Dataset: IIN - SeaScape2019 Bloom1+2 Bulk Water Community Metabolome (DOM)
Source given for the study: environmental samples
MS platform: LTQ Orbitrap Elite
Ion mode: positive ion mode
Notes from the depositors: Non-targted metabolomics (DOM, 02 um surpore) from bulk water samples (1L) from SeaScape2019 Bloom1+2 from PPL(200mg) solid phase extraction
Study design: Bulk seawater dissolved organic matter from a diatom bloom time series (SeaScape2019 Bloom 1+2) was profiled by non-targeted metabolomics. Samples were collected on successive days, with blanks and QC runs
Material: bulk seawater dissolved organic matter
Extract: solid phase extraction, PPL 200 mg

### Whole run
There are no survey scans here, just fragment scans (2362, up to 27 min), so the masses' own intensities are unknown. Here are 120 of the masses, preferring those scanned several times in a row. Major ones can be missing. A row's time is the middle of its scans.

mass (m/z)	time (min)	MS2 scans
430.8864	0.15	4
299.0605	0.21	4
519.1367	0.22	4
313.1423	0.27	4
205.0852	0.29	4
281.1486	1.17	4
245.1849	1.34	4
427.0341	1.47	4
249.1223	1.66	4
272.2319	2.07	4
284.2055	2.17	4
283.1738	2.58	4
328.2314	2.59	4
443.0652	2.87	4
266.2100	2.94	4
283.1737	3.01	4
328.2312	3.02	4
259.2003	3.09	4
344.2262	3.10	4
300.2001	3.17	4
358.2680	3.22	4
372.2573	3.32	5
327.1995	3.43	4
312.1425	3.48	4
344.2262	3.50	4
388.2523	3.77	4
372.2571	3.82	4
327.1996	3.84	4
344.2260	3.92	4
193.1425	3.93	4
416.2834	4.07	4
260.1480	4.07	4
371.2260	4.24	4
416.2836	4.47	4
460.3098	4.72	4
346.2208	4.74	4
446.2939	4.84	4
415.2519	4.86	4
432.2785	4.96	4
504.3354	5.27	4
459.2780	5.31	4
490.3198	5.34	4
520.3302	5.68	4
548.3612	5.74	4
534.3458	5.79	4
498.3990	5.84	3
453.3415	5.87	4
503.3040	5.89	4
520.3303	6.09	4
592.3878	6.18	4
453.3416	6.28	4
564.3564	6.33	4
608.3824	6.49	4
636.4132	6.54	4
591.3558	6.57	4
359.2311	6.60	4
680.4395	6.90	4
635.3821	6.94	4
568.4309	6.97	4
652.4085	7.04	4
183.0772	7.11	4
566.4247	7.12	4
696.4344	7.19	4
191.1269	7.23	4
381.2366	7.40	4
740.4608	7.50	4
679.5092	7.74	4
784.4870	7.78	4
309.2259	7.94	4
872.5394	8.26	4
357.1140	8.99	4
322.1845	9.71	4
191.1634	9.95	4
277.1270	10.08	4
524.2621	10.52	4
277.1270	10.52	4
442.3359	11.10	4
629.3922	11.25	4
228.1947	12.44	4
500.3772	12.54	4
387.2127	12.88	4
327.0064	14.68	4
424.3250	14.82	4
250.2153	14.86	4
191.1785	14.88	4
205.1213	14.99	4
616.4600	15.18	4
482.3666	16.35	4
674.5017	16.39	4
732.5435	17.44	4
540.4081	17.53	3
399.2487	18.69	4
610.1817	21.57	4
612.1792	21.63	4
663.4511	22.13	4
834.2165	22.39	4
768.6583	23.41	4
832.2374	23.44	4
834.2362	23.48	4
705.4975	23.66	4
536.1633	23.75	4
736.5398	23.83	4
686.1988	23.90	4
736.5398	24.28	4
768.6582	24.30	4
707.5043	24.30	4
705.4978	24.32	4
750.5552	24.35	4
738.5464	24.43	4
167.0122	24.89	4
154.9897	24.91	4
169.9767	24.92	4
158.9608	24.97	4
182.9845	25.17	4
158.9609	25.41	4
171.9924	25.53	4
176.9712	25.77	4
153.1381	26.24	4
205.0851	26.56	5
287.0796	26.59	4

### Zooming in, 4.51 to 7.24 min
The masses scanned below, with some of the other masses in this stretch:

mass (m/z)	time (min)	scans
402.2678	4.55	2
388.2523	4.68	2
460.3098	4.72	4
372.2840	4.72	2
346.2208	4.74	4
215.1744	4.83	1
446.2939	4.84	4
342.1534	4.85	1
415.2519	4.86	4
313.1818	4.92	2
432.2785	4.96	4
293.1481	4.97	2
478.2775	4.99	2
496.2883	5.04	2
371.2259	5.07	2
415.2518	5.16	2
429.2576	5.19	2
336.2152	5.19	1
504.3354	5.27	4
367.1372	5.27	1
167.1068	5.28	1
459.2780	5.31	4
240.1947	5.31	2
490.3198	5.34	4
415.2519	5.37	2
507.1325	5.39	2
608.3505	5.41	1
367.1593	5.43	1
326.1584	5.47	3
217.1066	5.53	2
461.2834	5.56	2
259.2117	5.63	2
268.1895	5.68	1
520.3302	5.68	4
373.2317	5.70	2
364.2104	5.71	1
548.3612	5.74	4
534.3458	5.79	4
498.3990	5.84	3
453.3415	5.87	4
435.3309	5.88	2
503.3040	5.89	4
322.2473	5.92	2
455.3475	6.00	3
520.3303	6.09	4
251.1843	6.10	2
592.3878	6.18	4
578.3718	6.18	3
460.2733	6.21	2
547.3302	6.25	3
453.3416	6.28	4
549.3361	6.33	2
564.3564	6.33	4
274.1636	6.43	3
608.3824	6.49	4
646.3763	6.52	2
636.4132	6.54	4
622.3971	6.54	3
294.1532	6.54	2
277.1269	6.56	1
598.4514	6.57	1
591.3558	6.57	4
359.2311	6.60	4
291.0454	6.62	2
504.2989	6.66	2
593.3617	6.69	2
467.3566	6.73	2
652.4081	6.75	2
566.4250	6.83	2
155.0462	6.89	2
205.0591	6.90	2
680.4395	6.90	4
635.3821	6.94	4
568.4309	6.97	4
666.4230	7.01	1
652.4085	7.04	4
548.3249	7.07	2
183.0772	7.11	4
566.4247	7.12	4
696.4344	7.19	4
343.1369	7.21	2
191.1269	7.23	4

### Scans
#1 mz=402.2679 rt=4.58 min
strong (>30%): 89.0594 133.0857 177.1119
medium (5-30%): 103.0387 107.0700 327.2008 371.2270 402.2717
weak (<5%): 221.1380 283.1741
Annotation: Ion C17H40NO9+, likely [M+NH4]+ of C17H36O9; structure open. Estimated probability 0.96. Class: Organooxygen compounds.
Annotated peaks: 89.0594: C4H9O2+; 103.0387: C4H7O3+; 107.0700: C4H11O3+; 133.0857: C6H13O3+; 177.1119: C8H17O4+; 283.1741: C12H27O7+; 327.2008: C14H31O8+; 371.2270: C16H35O9+; 402.2717: C17H40NO9+ precursor

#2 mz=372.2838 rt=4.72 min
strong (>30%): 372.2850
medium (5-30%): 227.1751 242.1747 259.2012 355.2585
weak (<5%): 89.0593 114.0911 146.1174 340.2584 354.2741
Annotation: Ion C19H38N3O4+, likely [M+H]+ of C19H37N3O4; structure open. Estimated probability 0.98.
Annotated peaks: 114.0911: C6H12NO+; 146.1174: C7H16NO2+; 227.1751: C12H23N2O2+; 242.1747: C13H24NO3+; 259.2012: C13H27N2O3+; 340.2584: C18H34N3O3+; 354.2741: C19H36N3O3+; 355.2585: C19H35N2O4+; 372.2850: C19H38N3O4+ precursor
Possible structures for C19H37N3O4 [M+H]+ (probability): COC(=O)CCCCCNC(=O)CCCCCNC(=O)CCCCCN (in silico) (21%); not listed (79%)

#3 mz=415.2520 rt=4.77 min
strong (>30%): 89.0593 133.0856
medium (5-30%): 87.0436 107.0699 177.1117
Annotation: Nonaethylene glycol, OCCOCCOCCOCCOCCOCCOCCOCCOCCO; C18H38O10, [M+H]+. No standard was run. Estimated probability 0.92. Class: Organooxygen compounds.
Annotated peaks: 87.0436: C4H7O2+; 89.0593: C4H9O2+; 107.0699: C4H11O3+; 133.0856: C6H13O3+; 177.1117: C8H17O4+
Possible structures for C18H38O10 [M+H]+ (probability): Nonaethylene glycol, OCCOCCOCCOCCOCCOCCOCCOCCOCCO (92%); not listed (8%)

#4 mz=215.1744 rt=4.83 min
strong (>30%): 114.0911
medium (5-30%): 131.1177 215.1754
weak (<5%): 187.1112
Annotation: Ion C11H23N2O2+, likely [M+H]+ of C11H22N2O2; structure open. Estimated probability 0.98. Class: Fatty Acyls.
Annotated peaks: 114.0911: C6H12NO+; 131.1177: C6H15N2O+; 215.1754: C11H23N2O2+ precursor
Possible structures for C11H22N2O2 [M+H]+ (probability): 6-(pentanoylamino)hexanamide, CCCCC(=O)NCCCCCC(N)=O (43%); not listed (57%)

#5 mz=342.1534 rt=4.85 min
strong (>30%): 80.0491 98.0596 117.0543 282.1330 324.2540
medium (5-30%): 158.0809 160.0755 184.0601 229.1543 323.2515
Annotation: Ion formula C16H24NO7+; adduct and structure open. Estimated probability 0.99.
Annotated peaks: 80.0491: C5H6N+; 98.0596: C5H8NO+; 117.0543: C5H9O3+; 158.0809: C7H12NO3+; 160.0755: C10H10NO+; 184.0601: C8H10NO4+; 282.1330: C14H20NO5+

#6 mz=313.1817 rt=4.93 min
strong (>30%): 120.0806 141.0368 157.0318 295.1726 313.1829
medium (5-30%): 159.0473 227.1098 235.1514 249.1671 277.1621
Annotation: Neutral losses: H2O to 295.1726, 2 H2O to 277.1621, CH2O2 + H2O to 249.1671.

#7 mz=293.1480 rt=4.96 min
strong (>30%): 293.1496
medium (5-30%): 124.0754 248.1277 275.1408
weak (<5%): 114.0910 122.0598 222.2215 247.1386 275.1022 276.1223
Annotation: Ion C15H21N2O4+, likely [M+H]+ of C15H20N2O4; structure open. Estimated probability 0.81.
Annotated peaks: 114.0910: C6H12NO+; 122.0598: C7H8NO+; 124.0754: C7H10NO+; 248.1277: C14H18NO3+; 276.1223: C15H18NO4+; 293.1496: C15H21N2O4+ precursor

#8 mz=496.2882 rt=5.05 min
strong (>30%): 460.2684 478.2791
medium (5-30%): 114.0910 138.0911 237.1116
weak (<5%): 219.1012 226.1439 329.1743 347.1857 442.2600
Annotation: Ion formula C26H42NO8+; adduct and structure open. Estimated probability 0.99.
Annotated peaks: 114.0910: C6H12NO+; 138.0911: C8H12NO+; 237.1116: C13H17O4+; 347.1857: C20H27O5+; 460.2684: C26H38NO6+; 478.2791: C26H40NO7+

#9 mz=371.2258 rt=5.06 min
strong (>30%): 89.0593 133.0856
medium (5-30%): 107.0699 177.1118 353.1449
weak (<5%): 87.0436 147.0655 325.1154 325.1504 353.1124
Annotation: [M+H]+ of C16H34O9, probably Octaethylene glycol, OCCOCCOCCOCCOCCOCCOCCOCCO. Estimated probability 0.90. Class: Organooxygen compounds.
Annotated peaks: 89.0593: C4H9O2+; 107.0699: C4H11O3+; 133.0856: C6H13O3+; 177.1118: C8H17O4+
Possible structures for C16H34O9 [M+H]+ (probability): Octaethylene glycol, OCCOCCOCCOCCOCCOCCOCCOCCO (90%); not listed (10%)

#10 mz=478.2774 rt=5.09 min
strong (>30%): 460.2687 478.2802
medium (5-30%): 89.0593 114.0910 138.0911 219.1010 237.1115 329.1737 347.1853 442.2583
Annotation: Ion formula C26H40NO7+; adduct and structure open. Estimated probability 0.99.
Annotated peaks: 114.0910: C6H12NO+; 138.0911: C8H12NO+; 219.1010: C13H15O3+; 237.1115: C13H17O4+; 329.1737: C20H25O4+; 347.1853: C20H27O5+; 442.2583: C26H36NO5+; 460.2687: C26H38NO6+; 478.2802: C26H40NO7+ precursor

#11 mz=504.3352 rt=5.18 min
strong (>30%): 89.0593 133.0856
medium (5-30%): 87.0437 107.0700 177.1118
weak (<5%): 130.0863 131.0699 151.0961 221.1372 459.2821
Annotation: [M+NH4]+ of C22H46O11; best candidate, uncertain: CCOCCOCCOCCOCCOCCOCCOCCOCCOCCOCCO. Estimated probability 0.64. Class: Organooxygen compounds.
Annotated peaks: 87.0437: C4H7O2+; 89.0593: C4H9O2+; 107.0700: C4H11O3+; 133.0856: C6H13O3+; 177.1118: C8H17O4+
Possible structures for C22H46O11 [M+NH4]+ (probability): CCOCCOCCOCCOCCOCCOCCOCCOCCOCCOCCO (64%); OCCOCCOCCOCCOCCCCOCCOCCOCCOCCOCCO (3%); not listed (33%)

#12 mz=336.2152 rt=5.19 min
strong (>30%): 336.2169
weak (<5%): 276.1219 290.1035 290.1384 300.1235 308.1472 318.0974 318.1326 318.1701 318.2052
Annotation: Reads as calcium adduct ion (CaC13H34N3O4+). Estimated probability 0.58.

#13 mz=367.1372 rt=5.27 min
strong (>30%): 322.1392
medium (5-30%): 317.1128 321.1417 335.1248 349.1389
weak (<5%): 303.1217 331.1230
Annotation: Best ion formula, uncertain: C18H23O8+. A better scan would help confirm this.

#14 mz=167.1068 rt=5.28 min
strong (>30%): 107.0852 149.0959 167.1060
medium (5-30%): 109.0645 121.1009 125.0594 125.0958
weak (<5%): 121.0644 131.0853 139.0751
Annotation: Neutral losses: H2O to 149.0959, C2H2O to 125.0958, CH2O2 to 121.1009, C2H4O2 to 107.0852. Fragments with one fitting formula: 149.0959 C10H13O+, 139.0751 C8H11O2+, 125.0958 C8H13O+, 125.0594 C7H9O2+, 121.1009 C9H13+, 121.0644 C8H9O+, 109.0645 C7H9O+, 107.0852 C8H11+.

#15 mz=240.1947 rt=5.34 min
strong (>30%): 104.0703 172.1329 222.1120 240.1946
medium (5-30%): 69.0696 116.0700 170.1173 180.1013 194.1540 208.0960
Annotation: Ion C14H26NO2+, likely [M+H]+ of C14H25NO2; structure open. Estimated probability 0.82.
Annotated peaks: 69.0696: C5H9+; 104.0703: C4H10NO2+; 116.0700: C5H10NO2+; 170.1173: C9H16NO2+; 172.1329: C9H18NO2+; 194.1540: C12H20NO+; 240.1946: C14H26NO2+ precursor
Possible structures for C14H25NO2 [M+H]+ (probability): CC(C)=CCN(CC=C(C)C)CCCC(=O)O (in silico) (11%); not listed (89%)

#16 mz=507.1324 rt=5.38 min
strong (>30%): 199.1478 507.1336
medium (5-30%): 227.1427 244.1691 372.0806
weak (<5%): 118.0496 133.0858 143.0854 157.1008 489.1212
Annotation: Fragments with one fitting formula: 157.1008 C12H13+, 143.0854 C11H11+, 133.0858 C6H13O3+, 118.0496 C4H8NO3+.

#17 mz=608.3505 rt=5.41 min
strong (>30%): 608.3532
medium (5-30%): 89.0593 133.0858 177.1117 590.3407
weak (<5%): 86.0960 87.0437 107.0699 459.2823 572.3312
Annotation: Formula candidates: C27H56NNaO10P+, score 0.69; C31H50N3O9+, score 0.14. If right, neutral C27H56NO10P, [M+Na]+. Under C27H56NNaO10P+: fragments: 590.3407 C27H54NNaO9P+, 459.2823 C22H45NaO6P+, 177.1117 C8H17O4+, 133.0858 C6H13O3+, 107.0699 C4H11O3+, 89.0593 C4H9O2+, 87.0437 C4H7O2+, 86.0960 C5H12N+. Neutral losses: H2O to 590.3407.

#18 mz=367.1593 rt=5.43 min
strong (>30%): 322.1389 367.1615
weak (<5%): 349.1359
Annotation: Best ion formula, uncertain: C16H23N4O6+. Estimated probability 0.76.
Annotated peaks: 322.1389: C15H20N3O5+; 367.1615: C16H23N4O6+ precursor

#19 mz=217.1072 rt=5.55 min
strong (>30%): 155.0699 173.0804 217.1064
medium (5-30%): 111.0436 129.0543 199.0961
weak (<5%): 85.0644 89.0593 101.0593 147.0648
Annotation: Neutral losses: H2O to 199.0961. Fragments with one fitting formula: 173.0804 C8H13O4+, 155.0699 C8H11O3+, 129.0543 C6H9O3+, 111.0436 C6H7O2+, 101.0593 C5H9O2+, 89.0593 C4H9O2+.

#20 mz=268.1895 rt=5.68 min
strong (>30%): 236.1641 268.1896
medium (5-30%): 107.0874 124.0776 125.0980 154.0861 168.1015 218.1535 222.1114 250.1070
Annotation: Best ion formula, uncertain: C15H26NO3+. The call may need more than this one scan. Estimated probability 0.54.
Annotated peaks: 154.0861: C8H12NO2+; 168.1015: C9H14NO2+; 218.1535: C14H20NO+; 236.1641: C14H22NO2+; 268.1896: C15H26NO3+ precursor

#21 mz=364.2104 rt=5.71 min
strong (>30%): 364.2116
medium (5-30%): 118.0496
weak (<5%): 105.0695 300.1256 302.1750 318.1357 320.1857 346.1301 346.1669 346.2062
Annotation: Fragments with one fitting formula: 118.0496 C4H8NO3+, 105.0695 C8H9+.

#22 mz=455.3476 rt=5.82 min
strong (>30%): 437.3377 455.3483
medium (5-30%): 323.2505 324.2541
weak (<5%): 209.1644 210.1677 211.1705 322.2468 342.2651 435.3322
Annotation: Best ion formula, uncertain: C24H45N4O4+. What was isolated is the M+2 isotope of that ion.

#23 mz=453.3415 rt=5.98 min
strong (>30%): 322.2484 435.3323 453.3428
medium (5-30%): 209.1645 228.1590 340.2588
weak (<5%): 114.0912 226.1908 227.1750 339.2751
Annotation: [M+H]+ of C24H44N4O4; best candidate, uncertain: O=C1CCCCCNC(=O)CCCCCNC(=O)CCCCCNC(=O)CCCCCN1. Estimated probability 0.64.
Annotated peaks: 209.1645: C12H21N2O+; 228.1590: C12H22NO3+; 322.2484: C18H32N3O2+; 340.2588: C18H34N3O3+; 435.3323: C24H43N4O3+; 453.3428: C24H45N4O4+ precursor
Possible structures for C24H44N4O4 [M+H]+ (probability): O=C1CCCCCNC(=O)CCCCCNC(=O)CCCCCNC(=O)CCCCCN1 (64%); not listed (36%)

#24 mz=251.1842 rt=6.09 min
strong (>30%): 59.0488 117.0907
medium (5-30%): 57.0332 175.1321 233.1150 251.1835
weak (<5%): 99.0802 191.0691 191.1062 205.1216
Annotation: [M+H]+ of C12H26O5; a weak lead is Tetrapropylene glycol, CC(O)COC(C)COC(C)COC(C)CO or something close to it. Estimated probability 0.50. Class: Organooxygen compounds.
Annotated peaks: 57.0332: C3H5O+; 59.0488: C3H7O+; 117.0907: C6H13O2+; 175.1321: C9H19O3+; 251.1835: C12H27O5+ precursor
Possible structures for C12H26O5 [M+H]+ (probability): Tetrapropylene glycol, CC(O)COC(C)COC(C)COC(C)CO (26%); CC(O)COCC(C)OC(C)COCC(C)O (11%); not listed (63%)

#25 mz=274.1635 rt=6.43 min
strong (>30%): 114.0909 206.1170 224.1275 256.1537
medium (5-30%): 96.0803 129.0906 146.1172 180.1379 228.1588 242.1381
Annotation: [M+H]+ of C13H23NO5; best candidate, uncertain: 6-[(6-methoxy-6-oxohexyl)amino]-6-oxohexanoic acid, COC(=O)CCCCCNC(=O)CCCCC(=O)O. Estimated probability 0.67. Class: Fatty Acyls.
Annotated peaks: 96.0803: C6H10N+; 114.0909: C6H12NO+; 129.0906: C7H13O2+; 146.1172: C7H16NO2+; 180.1379: C11H18NO+; 206.1170: C12H16NO2+; 224.1275: C12H18NO3+; 228.1588: C12H22NO3+; 242.1381: C12H20NO4+; 256.1537: C13H22NO4+
Possible structures for C13H23NO5 [M+H]+ (probability): 6-[(6-methoxy-6-oxohexyl)amino]-6-oxohexanoic acid, COC(=O)CCCCCNC(=O)CCCCC(=O)O (67%); not listed (33%)

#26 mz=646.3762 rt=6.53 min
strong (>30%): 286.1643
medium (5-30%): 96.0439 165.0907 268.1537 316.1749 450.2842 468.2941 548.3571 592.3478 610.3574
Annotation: Best ion formula, uncertain: C32H56NO12+. Estimated probability 0.81.
Annotated peaks: 96.0439: C5H6NO+; 165.0907: C10H13O2+; 268.1537: C14H22NO4+; 286.1643: C14H24NO5+; 316.1749: C15H26NO6+; 450.2842: C25H40NO6+; 468.2941: C25H42NO7+; 548.3571: C31H50NO7+; 592.3478: C32H50NO9+; 610.3574: C32H52NO10+

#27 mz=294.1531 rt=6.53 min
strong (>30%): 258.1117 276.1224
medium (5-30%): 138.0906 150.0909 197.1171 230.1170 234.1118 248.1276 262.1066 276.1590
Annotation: Best ion formula, uncertain: C12H24NO7+. This ion alone may not settle the call.

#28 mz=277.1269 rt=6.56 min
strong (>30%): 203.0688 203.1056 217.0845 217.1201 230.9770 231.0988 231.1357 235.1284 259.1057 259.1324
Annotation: Best ion formula, uncertain: C12H21O7+. This ion alone may not settle the call.

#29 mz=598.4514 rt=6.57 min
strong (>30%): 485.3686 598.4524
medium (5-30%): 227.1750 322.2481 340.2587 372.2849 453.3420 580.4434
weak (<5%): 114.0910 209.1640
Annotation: Ion C31H60N5O6+, likely [M+H]+ of C31H59N5O6; structure open. Estimated probability 0.84.
Annotated peaks: 114.0910: C6H12NO+; 209.1640: C12H21N2O+; 227.1750: C12H23N2O2+; 322.2481: C18H32N3O2+; 340.2587: C18H34N3O3+; 372.2849: C19H38N3O4+; 453.3420: C24H45N4O4+; 485.3686: C25H49N4O5+; 580.4434: C31H58N5O5+; 598.4524: C31H60N5O6+ precursor
Possible structures for C31H59N5O6 [M+H]+ (probability): COC(=O)CCCCCNC(=O)CCCCCNC(=O)CCCCCNC(=O)CCCCCNC(=O)CCCCCN (in silico) (14%); not listed (86%)

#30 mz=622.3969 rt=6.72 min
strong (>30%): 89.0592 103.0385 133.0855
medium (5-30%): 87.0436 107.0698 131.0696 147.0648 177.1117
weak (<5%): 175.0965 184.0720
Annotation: Ion C27H60NO14+, likely [M+NH4]+ of C27H56O14; structure open. Estimated probability 0.83. Class: Organooxygen compounds.
Annotated peaks: 87.0436: C4H7O2+; 89.0592: C4H9O2+; 103.0385: C4H7O3+; 107.0698: C4H11O3+; 131.0696: C6H11O3+; 133.0855: C6H13O3+; 147.0648: C6H11O4+; 177.1117: C8H17O4+
Possible structures for C27H56O14 [M+NH4]+ (probability): COCCOCCOCCOCCOCCOCCOCCOCCOCCOCCOCCOCCOCCO (24%); OCCOCCOCCOCCOCCOCCOCCCOCCOCCOCCOCCOCCOCCO (in silico) (4%); CC(COCCOCCOCCOCCOCCOCCO)OCCOCCOCCOCCOCCOCCO (in silico) (3%); CC(O)COCCOCCOCCOCCOCCOCCOCCOCCOCCOCCOCCOCCO (in silico) (3%); not listed (66%)

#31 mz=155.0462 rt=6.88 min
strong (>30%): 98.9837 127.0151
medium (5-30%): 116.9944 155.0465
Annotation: [M+H]+ of C4H11O4P, probably Diethyl hydrogen phosphate, CCOP(=O)(O)OCC. Estimated probability 0.89. Class: Organic phosphoric acids and derivatives.
Annotated peaks: 98.9837: H4O4P+; 127.0151: C2H8O4P+; 155.0465: C4H12O4P+ precursor
Possible structures for C4H11O4P [M+H]+ (probability): Diethyl hydrogen phosphate, CCOP(=O)(O)OCC (89%); not listed (11%)

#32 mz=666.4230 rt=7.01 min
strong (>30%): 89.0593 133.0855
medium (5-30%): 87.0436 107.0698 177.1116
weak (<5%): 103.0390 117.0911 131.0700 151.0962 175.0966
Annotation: Ion C29H64NO15+, likely [M+NH4]+ of C29H60O15; structure open. Estimated probability 0.83. Class: Organooxygen compounds.
Annotated peaks: 87.0436: C4H7O2+; 89.0593: C4H9O2+; 107.0698: C4H11O3+; 131.0700: C6H11O3+; 133.0855: C6H13O3+; 177.1116: C8H17O4+
Possible structures for C29H60O15 [M+NH4]+ (probability): COCCOCCOCCOCCOCCOCCOCCOCCOCCOCCOCCOCCOCCOCCO (16%); OCCOCCOCCOCCOCCOCCOCCCOCCOCCOCCOCCOCCOCCOCCO (in silico) (6%); not listed (78%)

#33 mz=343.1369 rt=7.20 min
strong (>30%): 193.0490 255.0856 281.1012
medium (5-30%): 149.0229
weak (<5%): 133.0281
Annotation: Ion C16H23O8+, likely [M+H]+ of C16H22O8; structure open. Estimated probability 1.00. Class: Benzene and substituted derivatives.
Annotated peaks: 149.0229: C8H5O3+; 193.0490: C10H9O4+; 255.0856: C12H15O6+; 281.1012: C14H17O6+
Possible structures for C16H22O8 [M+H]+ (probability): bis[2-(2-hydroxyethoxy)ethyl] benzene-1,3-dicarboxylate, O=C(OCCOCCO)c1cccc(C(=O)OCCOCCO)c1 (11%); bis[2-(2-hydroxyethoxy)ethyl] benzene-1,4-dicarboxylate, O=C(OCCOCCO)c1ccc(C(=O)OCCOCCO)cc1 (10%); not listed (79%)

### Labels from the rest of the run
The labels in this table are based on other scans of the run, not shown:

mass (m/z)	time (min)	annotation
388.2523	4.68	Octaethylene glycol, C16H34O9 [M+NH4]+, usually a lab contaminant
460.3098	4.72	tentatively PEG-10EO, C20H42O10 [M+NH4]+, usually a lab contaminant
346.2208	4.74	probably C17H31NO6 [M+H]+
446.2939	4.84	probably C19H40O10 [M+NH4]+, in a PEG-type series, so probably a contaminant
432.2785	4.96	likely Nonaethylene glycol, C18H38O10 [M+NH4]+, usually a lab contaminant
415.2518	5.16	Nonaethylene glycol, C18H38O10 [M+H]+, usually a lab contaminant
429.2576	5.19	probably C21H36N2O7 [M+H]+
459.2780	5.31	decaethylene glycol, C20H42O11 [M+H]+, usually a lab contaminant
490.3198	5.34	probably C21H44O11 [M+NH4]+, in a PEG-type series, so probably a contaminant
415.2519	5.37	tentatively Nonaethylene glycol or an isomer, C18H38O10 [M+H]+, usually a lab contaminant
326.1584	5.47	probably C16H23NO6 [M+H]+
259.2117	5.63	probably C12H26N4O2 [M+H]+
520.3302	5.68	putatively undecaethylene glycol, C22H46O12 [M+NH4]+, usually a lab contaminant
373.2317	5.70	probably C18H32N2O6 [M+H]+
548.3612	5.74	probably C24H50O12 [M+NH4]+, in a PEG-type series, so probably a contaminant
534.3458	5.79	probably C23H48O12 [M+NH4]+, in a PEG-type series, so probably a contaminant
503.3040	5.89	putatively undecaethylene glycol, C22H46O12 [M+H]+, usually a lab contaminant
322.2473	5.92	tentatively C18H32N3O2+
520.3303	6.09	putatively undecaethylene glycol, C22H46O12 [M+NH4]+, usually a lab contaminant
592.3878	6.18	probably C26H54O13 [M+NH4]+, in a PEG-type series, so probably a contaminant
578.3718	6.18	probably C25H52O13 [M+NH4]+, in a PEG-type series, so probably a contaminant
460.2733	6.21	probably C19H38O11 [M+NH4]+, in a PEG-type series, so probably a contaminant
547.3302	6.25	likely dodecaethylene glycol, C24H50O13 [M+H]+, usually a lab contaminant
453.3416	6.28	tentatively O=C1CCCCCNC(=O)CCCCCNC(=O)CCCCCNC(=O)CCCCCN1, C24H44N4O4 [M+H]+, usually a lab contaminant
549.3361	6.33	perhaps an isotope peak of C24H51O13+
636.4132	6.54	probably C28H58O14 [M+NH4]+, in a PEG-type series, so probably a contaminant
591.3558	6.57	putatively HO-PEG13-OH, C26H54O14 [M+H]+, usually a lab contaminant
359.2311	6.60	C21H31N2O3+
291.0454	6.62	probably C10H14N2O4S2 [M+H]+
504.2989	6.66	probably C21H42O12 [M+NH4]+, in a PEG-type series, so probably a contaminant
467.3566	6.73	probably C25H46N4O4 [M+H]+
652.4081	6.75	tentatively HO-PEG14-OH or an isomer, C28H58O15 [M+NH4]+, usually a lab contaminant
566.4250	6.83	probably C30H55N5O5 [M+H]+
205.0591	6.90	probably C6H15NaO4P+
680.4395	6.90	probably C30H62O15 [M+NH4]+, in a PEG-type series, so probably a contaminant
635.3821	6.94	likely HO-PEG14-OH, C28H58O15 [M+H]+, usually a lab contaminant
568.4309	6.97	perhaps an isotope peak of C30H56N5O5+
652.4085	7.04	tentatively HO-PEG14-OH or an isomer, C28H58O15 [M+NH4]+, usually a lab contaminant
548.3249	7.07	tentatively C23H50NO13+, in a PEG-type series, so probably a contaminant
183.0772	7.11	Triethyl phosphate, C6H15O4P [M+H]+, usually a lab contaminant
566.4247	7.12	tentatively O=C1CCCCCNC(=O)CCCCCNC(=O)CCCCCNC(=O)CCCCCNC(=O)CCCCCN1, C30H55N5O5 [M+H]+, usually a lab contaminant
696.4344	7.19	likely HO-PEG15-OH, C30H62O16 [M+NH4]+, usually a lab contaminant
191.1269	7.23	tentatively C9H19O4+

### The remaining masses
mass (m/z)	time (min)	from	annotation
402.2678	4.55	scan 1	probably C17H36O9 [M+NH4]+, in a PEG-type series, so probably a contaminant
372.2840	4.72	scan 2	probably C19H37N3O4 [M+H]+
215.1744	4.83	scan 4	probably C11H22N2O2 [M+H]+
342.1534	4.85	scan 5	C16H24NO7+
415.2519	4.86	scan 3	Nonaethylene glycol, C18H38O10 [M+H]+, usually a lab contaminant
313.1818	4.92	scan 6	not assigned
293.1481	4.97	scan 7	probably C15H20N2O4 [M+H]+
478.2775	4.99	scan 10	C26H40NO7+
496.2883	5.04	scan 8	C26H42NO8+
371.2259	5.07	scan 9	likely Octaethylene glycol, C16H34O9 [M+H]+, usually a lab contaminant
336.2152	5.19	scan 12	probably a calcium adduct ion
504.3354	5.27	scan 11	tentatively CCOCCOCCOCCOCCOCCOCCOCCOCCOCCOCCO, C22H46O11 [M+NH4]+, usually a lab contaminant
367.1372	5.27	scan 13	tentatively C18H23O8+
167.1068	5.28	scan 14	not assigned
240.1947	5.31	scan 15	probably C14H25NO2 [M+H]+
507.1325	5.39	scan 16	not assigned
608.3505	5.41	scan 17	not assigned
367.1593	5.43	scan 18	tentatively C16H23N4O6+
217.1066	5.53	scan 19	not assigned
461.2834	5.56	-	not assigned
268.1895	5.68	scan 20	tentatively C15H26NO3+
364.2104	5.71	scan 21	not assigned
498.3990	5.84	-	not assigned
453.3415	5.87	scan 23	tentatively O=C1CCCCCNC(=O)CCCCCNC(=O)CCCCCNC(=O)CCCCCN1, C24H44N4O4 [M+H]+, usually a lab contaminant
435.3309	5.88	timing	probably [M+H-H2O]+ of the molecule that gives 453.3415 (tentatively O=C1CCCCCNC(=O)CCCCCNC(=O)CCCCCNC(=O)CCCCCN1), usually a lab contaminant
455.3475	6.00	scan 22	perhaps an isotope peak of C24H45N4O4+
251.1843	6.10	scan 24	tentatively Tetrapropylene glycol or an isomer, C12H26O5 [M+H]+, usually a lab contaminant
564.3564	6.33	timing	probably [M+NH4]+ of the molecule that gives 547.3302 (likely dodecaethylene glycol), usually a lab contaminant
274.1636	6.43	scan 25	tentatively 6-[(6-methoxy-6-oxohexyl)amino]-6-oxohexanoic acid, C13H23NO5 [M+H]+, usually a lab contaminant
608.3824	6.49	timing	probably [M+NH4]+ of the molecule that gives 591.3558 (putatively HO-PEG13-OH), usually a lab contaminant
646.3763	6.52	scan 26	tentatively C32H56NO12+
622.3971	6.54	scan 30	probably C27H56O14 [M+NH4]+, in a PEG-type series, so probably a contaminant
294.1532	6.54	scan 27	tentatively C12H24NO7+
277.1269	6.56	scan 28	tentatively C12H21O7+
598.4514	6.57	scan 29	probably C31H59N5O6 [M+H]+
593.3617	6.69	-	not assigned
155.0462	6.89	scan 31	likely Diethyl hydrogen phosphate, C4H11O4P [M+H]+, usually a lab contaminant
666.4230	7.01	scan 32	probably C29H60O15 [M+NH4]+, in a PEG-type series, so probably a contaminant
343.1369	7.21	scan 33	probably C16H22O8 [M+H]+

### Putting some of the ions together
- At 5.87 min, 2 masses probably come from one molecule, tentatively O=C1CCCCCNC(=O)CCCCCNC(=O)CCCCCNC(=O)CCCCCN1 (C24H44N4O4), usually a lab contaminant: 453.3415 [M+H]+ and 435.3309 [M+H-H2O]+.
- At 6.25 min, 2 masses probably come from one molecule, likely dodecaethylene glycol (C24H50O13), usually a lab contaminant: 547.3302 [M+H]+ and 564.3564 [M+NH4]+.
- At 6.57 min, 2 masses probably come from one molecule, putatively HO-PEG13-OH (C26H54O14), usually a lab contaminant: 591.3558 [M+H]+ and 608.3824 [M+NH4]+.